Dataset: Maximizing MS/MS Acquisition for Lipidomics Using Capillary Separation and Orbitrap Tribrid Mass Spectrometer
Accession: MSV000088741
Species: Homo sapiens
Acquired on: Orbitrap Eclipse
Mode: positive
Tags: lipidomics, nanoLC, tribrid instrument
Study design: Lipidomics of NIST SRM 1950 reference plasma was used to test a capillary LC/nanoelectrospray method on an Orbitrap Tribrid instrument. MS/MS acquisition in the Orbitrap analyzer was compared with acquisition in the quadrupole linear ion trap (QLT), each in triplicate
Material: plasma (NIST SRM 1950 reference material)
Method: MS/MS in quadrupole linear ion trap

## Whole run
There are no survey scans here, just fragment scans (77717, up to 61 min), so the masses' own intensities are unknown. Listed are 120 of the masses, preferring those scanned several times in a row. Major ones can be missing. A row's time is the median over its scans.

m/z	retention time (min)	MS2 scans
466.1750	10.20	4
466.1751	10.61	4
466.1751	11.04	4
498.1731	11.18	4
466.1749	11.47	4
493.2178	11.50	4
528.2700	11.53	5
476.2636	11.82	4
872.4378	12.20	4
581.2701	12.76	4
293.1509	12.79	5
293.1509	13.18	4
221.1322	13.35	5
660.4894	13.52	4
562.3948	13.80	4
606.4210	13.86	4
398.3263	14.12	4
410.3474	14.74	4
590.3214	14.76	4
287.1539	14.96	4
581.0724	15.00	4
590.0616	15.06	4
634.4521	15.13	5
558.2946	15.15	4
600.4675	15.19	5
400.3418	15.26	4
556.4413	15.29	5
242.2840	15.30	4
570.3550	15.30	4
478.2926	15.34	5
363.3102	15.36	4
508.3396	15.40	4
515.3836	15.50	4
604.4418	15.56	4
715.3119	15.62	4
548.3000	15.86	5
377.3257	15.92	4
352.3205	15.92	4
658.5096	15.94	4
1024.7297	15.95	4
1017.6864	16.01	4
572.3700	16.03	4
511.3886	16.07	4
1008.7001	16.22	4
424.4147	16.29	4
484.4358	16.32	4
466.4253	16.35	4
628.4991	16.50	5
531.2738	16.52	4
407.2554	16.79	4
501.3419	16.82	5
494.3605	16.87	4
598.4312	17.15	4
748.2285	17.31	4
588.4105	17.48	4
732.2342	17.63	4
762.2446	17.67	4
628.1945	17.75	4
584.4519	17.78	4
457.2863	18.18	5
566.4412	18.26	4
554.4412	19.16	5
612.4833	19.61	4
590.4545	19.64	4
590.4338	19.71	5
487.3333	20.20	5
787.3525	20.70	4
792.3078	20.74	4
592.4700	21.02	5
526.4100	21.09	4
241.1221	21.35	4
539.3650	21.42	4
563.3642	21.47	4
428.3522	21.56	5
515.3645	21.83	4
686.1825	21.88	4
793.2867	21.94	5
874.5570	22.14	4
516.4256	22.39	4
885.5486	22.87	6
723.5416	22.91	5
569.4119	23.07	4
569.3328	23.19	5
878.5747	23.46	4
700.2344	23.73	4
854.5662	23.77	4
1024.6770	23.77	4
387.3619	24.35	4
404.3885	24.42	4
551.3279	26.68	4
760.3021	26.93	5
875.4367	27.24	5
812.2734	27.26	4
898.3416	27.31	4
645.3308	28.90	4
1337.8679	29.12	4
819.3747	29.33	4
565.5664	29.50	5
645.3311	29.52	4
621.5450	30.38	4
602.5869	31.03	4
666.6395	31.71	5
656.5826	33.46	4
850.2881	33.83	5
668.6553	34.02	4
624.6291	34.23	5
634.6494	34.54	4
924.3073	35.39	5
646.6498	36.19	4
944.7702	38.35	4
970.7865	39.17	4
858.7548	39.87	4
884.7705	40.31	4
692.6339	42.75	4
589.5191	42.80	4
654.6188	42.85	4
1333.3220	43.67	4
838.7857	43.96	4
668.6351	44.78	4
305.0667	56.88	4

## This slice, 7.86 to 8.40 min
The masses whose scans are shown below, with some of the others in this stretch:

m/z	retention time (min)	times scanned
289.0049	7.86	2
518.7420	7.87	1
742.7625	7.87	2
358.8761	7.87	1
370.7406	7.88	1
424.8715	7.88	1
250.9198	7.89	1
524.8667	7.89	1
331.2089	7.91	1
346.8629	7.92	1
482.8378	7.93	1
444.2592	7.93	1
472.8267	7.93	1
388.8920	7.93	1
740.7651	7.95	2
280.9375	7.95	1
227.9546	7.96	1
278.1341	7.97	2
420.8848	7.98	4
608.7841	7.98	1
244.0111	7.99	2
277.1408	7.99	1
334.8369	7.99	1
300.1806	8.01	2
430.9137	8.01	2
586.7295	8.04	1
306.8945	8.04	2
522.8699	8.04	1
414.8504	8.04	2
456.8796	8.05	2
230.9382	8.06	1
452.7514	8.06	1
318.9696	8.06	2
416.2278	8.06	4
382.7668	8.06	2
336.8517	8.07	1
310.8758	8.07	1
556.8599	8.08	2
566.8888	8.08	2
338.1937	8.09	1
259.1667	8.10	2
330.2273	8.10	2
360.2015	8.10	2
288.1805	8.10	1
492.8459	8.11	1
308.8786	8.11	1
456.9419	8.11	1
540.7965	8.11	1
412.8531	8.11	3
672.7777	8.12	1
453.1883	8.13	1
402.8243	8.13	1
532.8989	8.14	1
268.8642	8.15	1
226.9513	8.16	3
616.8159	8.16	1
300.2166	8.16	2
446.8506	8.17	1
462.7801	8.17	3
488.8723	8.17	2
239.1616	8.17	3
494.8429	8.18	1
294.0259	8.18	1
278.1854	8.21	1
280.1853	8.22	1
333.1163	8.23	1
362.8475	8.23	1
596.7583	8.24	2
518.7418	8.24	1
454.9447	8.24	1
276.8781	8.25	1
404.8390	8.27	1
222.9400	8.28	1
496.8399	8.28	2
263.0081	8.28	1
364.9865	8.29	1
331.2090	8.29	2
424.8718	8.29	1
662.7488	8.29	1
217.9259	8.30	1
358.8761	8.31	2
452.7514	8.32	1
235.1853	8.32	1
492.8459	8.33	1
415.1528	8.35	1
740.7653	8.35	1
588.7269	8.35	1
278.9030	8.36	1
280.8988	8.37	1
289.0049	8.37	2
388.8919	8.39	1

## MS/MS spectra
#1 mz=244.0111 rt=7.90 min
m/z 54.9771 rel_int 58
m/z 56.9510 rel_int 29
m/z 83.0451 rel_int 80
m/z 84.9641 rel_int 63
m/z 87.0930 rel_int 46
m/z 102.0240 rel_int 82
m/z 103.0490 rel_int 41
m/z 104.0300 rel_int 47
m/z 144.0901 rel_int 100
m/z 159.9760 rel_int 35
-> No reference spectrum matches. Formula: undetermined.

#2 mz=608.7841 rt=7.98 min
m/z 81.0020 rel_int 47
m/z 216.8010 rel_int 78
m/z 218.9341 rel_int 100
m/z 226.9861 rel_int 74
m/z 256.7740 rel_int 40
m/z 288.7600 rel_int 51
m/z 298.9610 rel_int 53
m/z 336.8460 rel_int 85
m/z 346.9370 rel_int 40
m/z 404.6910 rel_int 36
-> Reads as inorganic or metal-containing ion. (p = 0.65)

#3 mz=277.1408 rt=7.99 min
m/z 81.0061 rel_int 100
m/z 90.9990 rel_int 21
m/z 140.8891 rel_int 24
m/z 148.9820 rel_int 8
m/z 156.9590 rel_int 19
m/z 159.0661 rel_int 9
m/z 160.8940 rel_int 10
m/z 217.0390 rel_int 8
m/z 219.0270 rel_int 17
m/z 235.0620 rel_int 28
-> Best ion formula, uncertain: C14H22NaO4+. Another ion of the same compound would help confirm this. Much of the strong signal is not assigned to this ion.

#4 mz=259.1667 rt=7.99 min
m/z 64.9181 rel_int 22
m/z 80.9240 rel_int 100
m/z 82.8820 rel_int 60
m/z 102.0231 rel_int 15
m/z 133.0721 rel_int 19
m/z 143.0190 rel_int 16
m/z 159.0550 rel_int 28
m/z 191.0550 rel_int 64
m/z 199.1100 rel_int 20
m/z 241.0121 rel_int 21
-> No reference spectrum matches. Formula: undetermined.

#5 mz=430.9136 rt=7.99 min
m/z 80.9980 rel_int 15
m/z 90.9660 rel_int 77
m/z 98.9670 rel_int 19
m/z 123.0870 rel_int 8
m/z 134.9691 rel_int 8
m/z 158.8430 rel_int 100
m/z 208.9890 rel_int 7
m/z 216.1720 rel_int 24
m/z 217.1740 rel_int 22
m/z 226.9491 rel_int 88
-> Reads as salt cluster ion. (p = 0.65)

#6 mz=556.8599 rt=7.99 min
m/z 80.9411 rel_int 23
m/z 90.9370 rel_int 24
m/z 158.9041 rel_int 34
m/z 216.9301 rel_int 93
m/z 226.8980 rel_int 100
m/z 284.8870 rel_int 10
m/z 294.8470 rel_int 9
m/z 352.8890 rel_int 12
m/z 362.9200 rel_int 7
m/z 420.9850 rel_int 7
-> Reads as inorganic or metal-containing ion. (p = 0.65)

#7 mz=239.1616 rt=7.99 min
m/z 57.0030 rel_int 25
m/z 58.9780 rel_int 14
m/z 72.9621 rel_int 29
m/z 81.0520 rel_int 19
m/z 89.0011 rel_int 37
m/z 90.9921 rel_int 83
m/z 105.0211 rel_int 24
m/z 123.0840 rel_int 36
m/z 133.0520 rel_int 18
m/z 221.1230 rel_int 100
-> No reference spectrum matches. Formula: undetermined.

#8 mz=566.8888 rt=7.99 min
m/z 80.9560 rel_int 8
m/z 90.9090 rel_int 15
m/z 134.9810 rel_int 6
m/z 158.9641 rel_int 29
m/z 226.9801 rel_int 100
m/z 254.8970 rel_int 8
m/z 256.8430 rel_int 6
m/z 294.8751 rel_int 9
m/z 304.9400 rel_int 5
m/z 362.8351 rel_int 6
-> Reads as salt cluster ion. (p = 0.65)

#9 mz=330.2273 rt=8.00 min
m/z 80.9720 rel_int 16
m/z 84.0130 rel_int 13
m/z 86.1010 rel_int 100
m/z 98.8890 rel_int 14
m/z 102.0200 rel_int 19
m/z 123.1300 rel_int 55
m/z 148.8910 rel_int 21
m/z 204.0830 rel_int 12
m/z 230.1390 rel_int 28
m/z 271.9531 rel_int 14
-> Best ion formula, uncertain: C17H32NO5+. Much of the strong signal is not assigned to this ion.

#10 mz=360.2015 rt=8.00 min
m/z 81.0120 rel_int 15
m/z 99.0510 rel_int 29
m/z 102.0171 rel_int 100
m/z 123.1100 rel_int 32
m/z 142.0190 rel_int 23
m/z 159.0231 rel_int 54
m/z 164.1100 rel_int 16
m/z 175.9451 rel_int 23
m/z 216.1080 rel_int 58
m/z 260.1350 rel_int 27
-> Best ion formula, uncertain: C17H30NO7+. A better scan would help confirm this. Much of the strong signal is not assigned to this ion.

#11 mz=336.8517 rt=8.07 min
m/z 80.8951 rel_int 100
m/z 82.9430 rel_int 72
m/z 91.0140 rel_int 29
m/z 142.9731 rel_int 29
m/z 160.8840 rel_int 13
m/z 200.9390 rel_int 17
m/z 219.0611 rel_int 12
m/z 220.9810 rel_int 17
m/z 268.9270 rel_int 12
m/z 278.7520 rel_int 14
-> Reads as inorganic or metal-containing ion. (p = 0.65)

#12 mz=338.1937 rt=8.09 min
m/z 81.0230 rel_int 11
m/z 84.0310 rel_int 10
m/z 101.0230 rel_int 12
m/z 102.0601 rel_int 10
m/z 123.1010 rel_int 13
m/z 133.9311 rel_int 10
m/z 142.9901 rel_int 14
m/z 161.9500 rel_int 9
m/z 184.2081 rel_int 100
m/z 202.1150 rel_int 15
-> Ion formula C16H29NNaO5+; adduct and structure open. Another ion of the same compound would help confirm this. Much of the strong signal is not assigned to this ion.

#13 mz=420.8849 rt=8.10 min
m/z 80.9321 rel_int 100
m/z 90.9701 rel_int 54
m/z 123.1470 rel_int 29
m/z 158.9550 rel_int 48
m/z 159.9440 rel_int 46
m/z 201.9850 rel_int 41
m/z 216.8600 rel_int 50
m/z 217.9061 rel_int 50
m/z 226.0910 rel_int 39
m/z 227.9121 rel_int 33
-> Reads as inorganic or metal-containing ion. A better scan would help confirm this. (p = 0.78)

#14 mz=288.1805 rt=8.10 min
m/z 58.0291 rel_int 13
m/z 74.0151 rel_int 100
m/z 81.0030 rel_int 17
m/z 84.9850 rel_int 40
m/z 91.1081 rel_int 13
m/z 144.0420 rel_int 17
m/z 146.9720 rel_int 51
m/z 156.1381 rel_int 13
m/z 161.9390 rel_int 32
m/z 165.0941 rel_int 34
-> Best ion formula, uncertain: C14H26NO5+.

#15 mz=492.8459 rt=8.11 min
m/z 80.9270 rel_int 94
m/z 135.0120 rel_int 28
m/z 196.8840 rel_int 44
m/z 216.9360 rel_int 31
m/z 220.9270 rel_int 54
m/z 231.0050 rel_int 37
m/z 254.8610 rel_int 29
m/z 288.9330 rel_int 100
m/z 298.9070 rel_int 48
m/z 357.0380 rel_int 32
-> Reads as inorganic or metal-containing ion. (p = 0.65)

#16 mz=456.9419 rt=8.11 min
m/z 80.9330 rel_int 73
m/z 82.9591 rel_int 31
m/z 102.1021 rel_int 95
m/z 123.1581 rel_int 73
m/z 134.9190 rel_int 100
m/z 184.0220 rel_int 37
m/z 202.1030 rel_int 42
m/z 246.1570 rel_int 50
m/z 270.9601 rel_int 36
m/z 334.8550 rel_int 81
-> Reads as inorganic or metal-containing ion. (p = 0.65)

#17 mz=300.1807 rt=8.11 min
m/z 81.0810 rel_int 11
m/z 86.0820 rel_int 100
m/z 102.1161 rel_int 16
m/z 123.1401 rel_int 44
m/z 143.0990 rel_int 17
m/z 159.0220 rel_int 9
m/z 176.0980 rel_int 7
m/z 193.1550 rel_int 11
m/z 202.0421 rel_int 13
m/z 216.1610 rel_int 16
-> Best ion formula, uncertain: C15H26NO5+.

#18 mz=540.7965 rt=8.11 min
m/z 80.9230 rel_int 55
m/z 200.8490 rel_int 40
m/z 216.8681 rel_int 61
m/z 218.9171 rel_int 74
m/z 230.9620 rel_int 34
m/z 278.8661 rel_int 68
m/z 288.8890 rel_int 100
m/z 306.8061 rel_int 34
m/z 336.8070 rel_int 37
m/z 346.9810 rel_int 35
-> Reads as inorganic or metal-containing ion. (p = 0.65)

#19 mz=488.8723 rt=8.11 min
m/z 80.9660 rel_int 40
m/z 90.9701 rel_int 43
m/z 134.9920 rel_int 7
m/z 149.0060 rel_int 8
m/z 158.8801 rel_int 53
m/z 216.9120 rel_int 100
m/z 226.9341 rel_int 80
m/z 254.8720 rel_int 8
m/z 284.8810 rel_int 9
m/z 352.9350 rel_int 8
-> Reads as inorganic or metal-containing ion. (p = 0.65)

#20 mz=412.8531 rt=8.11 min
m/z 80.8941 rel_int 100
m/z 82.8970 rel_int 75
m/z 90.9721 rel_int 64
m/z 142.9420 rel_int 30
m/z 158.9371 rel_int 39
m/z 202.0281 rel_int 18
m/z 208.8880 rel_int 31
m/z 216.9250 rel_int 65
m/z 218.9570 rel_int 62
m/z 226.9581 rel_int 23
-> Reads as inorganic or metal-containing ion. (p = 0.65)

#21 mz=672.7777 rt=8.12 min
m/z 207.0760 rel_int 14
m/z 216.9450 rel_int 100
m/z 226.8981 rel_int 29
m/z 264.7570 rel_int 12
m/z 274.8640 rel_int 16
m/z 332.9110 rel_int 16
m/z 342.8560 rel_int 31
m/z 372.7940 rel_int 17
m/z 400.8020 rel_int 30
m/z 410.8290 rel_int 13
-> Reads as inorganic or metal-containing ion. (p = 0.65)

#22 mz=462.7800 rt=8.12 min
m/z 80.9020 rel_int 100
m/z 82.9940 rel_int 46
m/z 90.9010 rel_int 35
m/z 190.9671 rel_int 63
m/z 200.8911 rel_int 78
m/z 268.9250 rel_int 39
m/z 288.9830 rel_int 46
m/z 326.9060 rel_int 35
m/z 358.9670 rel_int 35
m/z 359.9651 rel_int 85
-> Reads as inorganic or metal-containing ion. (p = 0.65)

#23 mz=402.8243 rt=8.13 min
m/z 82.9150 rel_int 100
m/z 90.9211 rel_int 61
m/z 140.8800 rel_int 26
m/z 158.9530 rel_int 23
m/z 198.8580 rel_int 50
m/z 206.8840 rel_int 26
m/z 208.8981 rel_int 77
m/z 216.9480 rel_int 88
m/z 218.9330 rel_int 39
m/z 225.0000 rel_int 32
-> Reads as inorganic or metal-containing ion. (p = 0.65)

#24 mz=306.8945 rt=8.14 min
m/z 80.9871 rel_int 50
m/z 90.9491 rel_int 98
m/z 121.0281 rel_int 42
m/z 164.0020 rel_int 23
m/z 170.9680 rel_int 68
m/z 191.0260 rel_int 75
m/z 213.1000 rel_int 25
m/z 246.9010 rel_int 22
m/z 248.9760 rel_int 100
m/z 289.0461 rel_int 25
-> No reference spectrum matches. Formula: undetermined.

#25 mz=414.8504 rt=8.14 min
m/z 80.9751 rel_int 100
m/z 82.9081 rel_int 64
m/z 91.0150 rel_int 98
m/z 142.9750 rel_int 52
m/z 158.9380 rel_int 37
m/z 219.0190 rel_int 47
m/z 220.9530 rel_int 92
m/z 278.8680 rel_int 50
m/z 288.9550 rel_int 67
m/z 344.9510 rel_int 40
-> Reads as inorganic or metal-containing ion. (p = 0.65)

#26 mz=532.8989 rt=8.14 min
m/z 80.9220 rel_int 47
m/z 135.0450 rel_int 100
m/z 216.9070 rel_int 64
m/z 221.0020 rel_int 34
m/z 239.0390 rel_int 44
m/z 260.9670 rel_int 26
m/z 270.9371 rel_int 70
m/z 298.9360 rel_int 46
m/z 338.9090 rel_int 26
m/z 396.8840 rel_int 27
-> Reads as inorganic or metal-containing ion. (p = 0.65)

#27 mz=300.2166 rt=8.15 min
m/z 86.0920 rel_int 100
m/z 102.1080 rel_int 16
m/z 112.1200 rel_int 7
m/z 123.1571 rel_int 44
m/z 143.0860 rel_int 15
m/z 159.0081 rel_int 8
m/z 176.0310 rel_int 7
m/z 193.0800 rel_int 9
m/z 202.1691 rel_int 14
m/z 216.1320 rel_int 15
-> Ion formula C16H30NO4+; adduct and structure open. A better scan would help confirm this. Much of the strong signal is not assigned to this ion.

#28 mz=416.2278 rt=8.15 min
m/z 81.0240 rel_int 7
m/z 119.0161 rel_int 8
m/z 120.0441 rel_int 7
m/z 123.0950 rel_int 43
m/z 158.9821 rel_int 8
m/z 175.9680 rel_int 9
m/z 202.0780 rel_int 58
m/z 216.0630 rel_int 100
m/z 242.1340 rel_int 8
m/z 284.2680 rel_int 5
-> Ion formula C20H34NO8+; adduct and structure open. A better scan would help confirm this. (p = 0.94).
Annotated peaks:
- 216.0630 C9H12O6+•
- 202.0780 C16H10+•
- 120.0441 C7H6NO+

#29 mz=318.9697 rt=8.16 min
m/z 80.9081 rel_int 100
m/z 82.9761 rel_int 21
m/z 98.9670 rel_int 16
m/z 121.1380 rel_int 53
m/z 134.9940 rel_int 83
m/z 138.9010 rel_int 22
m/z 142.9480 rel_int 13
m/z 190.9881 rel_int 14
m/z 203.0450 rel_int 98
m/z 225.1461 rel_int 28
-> Reads as inorganic or metal-containing ion. A better scan would help confirm this. (p = 0.78)

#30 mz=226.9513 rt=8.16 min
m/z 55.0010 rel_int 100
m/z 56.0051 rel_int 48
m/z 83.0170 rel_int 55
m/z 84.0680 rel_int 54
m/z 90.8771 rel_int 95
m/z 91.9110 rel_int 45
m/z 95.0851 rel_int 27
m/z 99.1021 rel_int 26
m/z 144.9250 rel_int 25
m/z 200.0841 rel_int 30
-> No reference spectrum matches. Formula: undetermined.

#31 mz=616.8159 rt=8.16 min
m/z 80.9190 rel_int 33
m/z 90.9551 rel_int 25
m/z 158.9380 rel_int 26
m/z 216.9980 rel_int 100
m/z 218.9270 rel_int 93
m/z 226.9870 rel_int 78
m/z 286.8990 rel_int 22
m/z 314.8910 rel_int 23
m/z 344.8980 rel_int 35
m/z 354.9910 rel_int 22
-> Reads as inorganic or metal-containing ion. (p = 0.65)

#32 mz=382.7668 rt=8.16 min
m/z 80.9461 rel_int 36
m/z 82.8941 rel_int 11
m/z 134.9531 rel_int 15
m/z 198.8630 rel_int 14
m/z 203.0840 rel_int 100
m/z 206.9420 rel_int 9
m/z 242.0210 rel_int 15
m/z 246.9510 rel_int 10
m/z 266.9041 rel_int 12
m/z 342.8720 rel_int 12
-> Reads as inorganic or metal-containing ion. (p = 0.65)

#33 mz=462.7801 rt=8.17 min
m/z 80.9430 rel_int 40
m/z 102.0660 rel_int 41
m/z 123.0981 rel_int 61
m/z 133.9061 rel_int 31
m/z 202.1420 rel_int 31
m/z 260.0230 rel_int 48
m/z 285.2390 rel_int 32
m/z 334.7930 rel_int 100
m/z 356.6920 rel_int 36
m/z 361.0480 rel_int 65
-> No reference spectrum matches. Formula: undetermined.

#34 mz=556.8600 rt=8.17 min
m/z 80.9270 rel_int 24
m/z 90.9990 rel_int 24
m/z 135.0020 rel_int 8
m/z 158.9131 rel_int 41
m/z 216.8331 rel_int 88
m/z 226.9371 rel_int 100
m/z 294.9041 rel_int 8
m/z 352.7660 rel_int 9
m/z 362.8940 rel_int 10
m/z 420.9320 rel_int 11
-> Reads as inorganic or metal-containing ion. (p = 0.65)

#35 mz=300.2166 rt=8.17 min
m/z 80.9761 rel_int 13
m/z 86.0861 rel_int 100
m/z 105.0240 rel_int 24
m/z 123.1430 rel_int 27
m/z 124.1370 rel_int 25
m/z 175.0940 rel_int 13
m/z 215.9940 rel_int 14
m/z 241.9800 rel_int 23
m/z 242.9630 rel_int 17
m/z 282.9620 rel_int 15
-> Ion formula C16H30NO4+; adduct and structure open. A better scan would help confirm this. Much of the strong signal is not assigned to this ion.

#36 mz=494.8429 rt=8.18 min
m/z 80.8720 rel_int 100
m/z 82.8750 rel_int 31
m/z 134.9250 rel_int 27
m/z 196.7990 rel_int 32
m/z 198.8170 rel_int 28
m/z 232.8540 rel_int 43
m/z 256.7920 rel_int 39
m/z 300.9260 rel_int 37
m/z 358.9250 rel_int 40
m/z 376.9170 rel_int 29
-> Reads as inorganic or metal-containing ion. (p = 0.65)

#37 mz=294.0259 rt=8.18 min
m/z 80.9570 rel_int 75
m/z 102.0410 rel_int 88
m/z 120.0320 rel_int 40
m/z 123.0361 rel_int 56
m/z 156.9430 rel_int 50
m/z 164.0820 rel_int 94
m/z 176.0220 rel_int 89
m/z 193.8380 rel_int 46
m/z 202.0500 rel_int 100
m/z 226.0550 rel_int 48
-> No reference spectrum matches. Formula: undetermined.

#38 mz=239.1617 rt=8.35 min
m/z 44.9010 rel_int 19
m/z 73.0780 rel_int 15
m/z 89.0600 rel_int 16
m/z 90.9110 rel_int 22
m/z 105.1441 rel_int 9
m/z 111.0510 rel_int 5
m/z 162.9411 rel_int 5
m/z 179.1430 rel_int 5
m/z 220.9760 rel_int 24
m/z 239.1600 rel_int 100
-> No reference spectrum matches. Formula: undetermined.

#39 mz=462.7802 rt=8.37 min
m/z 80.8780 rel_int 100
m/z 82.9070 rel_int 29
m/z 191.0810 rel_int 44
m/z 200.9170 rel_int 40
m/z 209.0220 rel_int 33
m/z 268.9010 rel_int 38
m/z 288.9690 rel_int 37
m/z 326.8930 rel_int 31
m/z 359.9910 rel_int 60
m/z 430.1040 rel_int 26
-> Reads as inorganic or metal-containing ion. (p = 0.65)

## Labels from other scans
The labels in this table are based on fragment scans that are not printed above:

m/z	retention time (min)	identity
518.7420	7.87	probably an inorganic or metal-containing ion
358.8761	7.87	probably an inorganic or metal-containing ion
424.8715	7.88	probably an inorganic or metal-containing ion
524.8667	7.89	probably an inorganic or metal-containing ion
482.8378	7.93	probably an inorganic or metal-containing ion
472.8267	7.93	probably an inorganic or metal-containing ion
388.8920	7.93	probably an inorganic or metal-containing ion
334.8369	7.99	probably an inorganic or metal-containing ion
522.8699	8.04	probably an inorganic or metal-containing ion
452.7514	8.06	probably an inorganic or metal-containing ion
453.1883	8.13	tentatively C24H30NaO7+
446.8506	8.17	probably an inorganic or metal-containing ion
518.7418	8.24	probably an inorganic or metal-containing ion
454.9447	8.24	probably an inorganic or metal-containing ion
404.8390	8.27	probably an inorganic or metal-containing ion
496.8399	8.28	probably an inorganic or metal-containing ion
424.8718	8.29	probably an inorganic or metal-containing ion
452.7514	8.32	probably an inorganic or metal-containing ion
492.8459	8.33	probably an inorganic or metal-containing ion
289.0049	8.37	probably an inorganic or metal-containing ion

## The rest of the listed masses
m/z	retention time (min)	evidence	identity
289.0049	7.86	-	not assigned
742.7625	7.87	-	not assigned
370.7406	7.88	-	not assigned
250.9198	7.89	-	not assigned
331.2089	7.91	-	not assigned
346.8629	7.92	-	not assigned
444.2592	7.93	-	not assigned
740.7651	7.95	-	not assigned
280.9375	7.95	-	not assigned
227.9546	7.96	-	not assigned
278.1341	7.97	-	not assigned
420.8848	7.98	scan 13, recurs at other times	probably an inorganic or metal-containing ion (perhaps background, or a peak's tail)
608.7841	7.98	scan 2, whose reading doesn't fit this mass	not assigned
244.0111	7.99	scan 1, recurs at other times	not assigned (perhaps background, or a peak's tail)
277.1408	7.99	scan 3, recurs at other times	tentatively C14H22NaO4+ (the spectrum may be mixed) (perhaps background, or a peak's tail)
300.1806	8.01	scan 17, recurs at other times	tentatively C15H26NO5+ (perhaps background, or a peak's tail)
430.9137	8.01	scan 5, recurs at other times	probably a salt cluster ion (perhaps background, or a peak's tail)
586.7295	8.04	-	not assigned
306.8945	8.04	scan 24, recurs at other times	not assigned (perhaps background, or a peak's tail)
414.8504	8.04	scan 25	probably an inorganic or metal-containing ion
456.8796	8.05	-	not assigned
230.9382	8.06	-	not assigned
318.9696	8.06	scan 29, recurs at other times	probably an inorganic or metal-containing ion (perhaps background, or a peak's tail)
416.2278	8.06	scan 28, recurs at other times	probably C20H34NO8+ (perhaps background, or a peak's tail)
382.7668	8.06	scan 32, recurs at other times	probably an inorganic or metal-containing ion (perhaps background, or a peak's tail)
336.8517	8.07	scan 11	probably an inorganic or metal-containing ion
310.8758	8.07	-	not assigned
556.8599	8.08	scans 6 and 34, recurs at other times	probably an inorganic or metal-containing ion (perhaps background, or a peak's tail)
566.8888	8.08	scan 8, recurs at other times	probably a salt cluster ion (perhaps background, or a peak's tail)
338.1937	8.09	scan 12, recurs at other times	probably C16H29NNaO5+ (the spectrum may be mixed) (perhaps background, or a peak's tail)
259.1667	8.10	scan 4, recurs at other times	not assigned (perhaps background, or a peak's tail)
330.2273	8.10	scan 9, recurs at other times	tentatively C17H32NO5+ (the spectrum may be mixed) (perhaps background, or a peak's tail)
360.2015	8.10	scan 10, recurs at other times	tentatively C17H30NO7+ (the spectrum may be mixed) (perhaps background, or a peak's tail)
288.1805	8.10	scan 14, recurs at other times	tentatively C14H26NO5+ (perhaps background, or a peak's tail)
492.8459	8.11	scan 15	probably an inorganic or metal-containing ion
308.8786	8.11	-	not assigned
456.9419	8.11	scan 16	probably an inorganic or metal-containing ion
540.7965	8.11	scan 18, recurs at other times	probably an inorganic or metal-containing ion (perhaps background, or a peak's tail)
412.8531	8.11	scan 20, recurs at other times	probably an inorganic or metal-containing ion (perhaps background, or a peak's tail)
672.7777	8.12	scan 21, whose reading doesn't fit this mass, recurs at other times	not assigned (perhaps background, or a peak's tail)
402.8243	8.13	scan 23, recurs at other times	probably an inorganic or metal-containing ion (perhaps background, or a peak's tail)
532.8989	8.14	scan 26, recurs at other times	probably an inorganic or metal-containing ion (perhaps background, or a peak's tail)
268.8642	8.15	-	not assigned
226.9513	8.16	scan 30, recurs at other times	not assigned (perhaps background, or a peak's tail)
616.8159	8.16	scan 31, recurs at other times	probably an inorganic or metal-containing ion (perhaps background, or a peak's tail)
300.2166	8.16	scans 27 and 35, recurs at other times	probably C16H30NO4+ (the spectrum may be mixed) (perhaps background, or a peak's tail)
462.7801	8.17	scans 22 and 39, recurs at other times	probably an inorganic or metal-containing ion (perhaps background, or a peak's tail)
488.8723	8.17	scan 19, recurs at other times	probably an inorganic or metal-containing ion (perhaps background, or a peak's tail)
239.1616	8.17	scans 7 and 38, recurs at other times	not assigned (perhaps background, or a peak's tail)
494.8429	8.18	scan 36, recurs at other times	probably an inorganic or metal-containing ion (perhaps background, or a peak's tail)
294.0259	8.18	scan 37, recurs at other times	not assigned (perhaps background, or a peak's tail)
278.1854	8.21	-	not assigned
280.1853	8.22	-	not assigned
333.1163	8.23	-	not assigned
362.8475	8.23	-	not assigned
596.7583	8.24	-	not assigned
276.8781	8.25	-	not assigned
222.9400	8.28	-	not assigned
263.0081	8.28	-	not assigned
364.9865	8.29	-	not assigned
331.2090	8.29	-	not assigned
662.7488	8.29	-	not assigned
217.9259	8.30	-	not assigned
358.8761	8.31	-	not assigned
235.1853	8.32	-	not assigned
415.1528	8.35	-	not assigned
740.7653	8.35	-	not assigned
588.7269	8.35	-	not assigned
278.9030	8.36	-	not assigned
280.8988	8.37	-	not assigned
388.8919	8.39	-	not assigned